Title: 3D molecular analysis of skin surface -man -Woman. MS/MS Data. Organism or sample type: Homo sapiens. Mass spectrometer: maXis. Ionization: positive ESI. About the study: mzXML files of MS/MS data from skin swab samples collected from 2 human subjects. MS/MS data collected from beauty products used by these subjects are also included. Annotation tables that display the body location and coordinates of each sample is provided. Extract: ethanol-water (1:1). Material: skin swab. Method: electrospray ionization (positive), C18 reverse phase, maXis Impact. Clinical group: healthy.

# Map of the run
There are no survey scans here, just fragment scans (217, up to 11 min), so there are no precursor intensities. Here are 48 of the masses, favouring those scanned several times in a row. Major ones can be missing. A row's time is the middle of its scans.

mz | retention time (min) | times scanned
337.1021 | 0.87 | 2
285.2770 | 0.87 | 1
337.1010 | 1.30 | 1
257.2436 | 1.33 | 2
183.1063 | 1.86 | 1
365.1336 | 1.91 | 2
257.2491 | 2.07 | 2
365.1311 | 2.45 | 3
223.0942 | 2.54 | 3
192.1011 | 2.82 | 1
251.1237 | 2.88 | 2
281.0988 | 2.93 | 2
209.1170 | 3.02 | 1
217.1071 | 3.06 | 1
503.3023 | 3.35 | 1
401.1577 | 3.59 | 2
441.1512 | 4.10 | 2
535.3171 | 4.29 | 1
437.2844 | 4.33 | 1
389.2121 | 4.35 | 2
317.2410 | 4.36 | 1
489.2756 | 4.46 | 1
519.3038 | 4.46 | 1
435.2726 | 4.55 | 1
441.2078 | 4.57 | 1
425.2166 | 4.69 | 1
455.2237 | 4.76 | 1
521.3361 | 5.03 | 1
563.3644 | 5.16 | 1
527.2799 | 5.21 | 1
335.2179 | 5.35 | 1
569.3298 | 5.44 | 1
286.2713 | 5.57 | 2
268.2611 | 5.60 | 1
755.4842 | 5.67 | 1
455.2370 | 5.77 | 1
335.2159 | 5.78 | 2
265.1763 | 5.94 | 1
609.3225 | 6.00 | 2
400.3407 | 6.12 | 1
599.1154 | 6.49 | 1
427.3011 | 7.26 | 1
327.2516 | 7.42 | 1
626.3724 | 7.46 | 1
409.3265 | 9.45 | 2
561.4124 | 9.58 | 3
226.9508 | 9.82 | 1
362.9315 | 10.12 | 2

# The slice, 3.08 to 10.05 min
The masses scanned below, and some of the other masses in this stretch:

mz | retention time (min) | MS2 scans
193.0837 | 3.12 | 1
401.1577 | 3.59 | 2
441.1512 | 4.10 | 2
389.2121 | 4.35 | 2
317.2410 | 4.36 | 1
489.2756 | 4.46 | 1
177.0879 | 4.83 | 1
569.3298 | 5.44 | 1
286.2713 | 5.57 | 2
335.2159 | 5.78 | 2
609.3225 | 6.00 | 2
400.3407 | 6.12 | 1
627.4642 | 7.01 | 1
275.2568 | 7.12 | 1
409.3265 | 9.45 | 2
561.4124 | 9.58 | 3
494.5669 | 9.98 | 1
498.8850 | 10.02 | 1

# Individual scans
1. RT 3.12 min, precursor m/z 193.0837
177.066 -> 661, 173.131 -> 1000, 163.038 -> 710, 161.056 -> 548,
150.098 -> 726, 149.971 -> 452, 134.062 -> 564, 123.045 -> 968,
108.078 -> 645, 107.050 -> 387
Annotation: Ion formula C9H14NaO3+; adduct and structure open. This ion alone may not settle the call.

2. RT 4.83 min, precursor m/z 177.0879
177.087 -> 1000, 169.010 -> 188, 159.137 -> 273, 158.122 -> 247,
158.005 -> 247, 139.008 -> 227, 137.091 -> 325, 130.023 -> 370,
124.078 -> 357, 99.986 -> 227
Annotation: Ion formula C9H14NaO2+; adduct and structure open. This ion alone may not settle the call. Much of the strong signal is not assigned to this ion.

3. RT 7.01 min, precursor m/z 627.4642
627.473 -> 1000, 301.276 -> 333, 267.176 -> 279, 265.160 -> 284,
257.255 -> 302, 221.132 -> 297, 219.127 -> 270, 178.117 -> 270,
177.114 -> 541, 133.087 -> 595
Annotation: Best ion formula, uncertain: C32H67O11+. A better scan would help confirm this. Much of the strong signal is not assigned to this ion.

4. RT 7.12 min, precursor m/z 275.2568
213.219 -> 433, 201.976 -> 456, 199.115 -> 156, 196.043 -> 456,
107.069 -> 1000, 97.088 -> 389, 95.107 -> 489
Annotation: Best ion formula, uncertain: C16H35O3+. A better scan would help confirm this. Much of the strong signal is not assigned to this ion.

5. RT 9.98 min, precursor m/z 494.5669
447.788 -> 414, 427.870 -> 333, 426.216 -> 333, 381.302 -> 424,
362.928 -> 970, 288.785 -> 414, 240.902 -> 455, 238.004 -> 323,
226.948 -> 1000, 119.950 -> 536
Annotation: Likely inorganic or metal-containing ion. Confidence 0.65.

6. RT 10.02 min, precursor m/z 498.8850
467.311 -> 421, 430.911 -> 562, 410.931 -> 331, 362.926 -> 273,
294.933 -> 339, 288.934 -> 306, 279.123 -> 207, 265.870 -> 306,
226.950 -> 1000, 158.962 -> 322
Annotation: Likely inorganic or metal-containing ion. Confidence 0.65.

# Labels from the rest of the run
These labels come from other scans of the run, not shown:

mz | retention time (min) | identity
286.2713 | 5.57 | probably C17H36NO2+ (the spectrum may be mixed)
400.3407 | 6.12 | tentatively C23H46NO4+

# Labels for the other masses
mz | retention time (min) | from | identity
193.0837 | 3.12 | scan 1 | probably C9H14NaO3+
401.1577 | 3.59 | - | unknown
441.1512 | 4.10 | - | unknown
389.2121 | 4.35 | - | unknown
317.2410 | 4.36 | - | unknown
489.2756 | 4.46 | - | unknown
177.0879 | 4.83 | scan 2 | probably C9H14NaO2+ (the spectrum may be mixed)
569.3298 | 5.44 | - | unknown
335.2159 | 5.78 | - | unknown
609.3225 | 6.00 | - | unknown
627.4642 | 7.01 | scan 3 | tentatively C32H67O11+ (the spectrum may be mixed)
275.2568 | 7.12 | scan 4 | tentatively C16H35O3+ (the spectrum may be mixed)
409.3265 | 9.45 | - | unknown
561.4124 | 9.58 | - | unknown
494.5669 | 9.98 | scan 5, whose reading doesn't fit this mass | unknown
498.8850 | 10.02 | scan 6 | probably an inorganic or metal-containing ion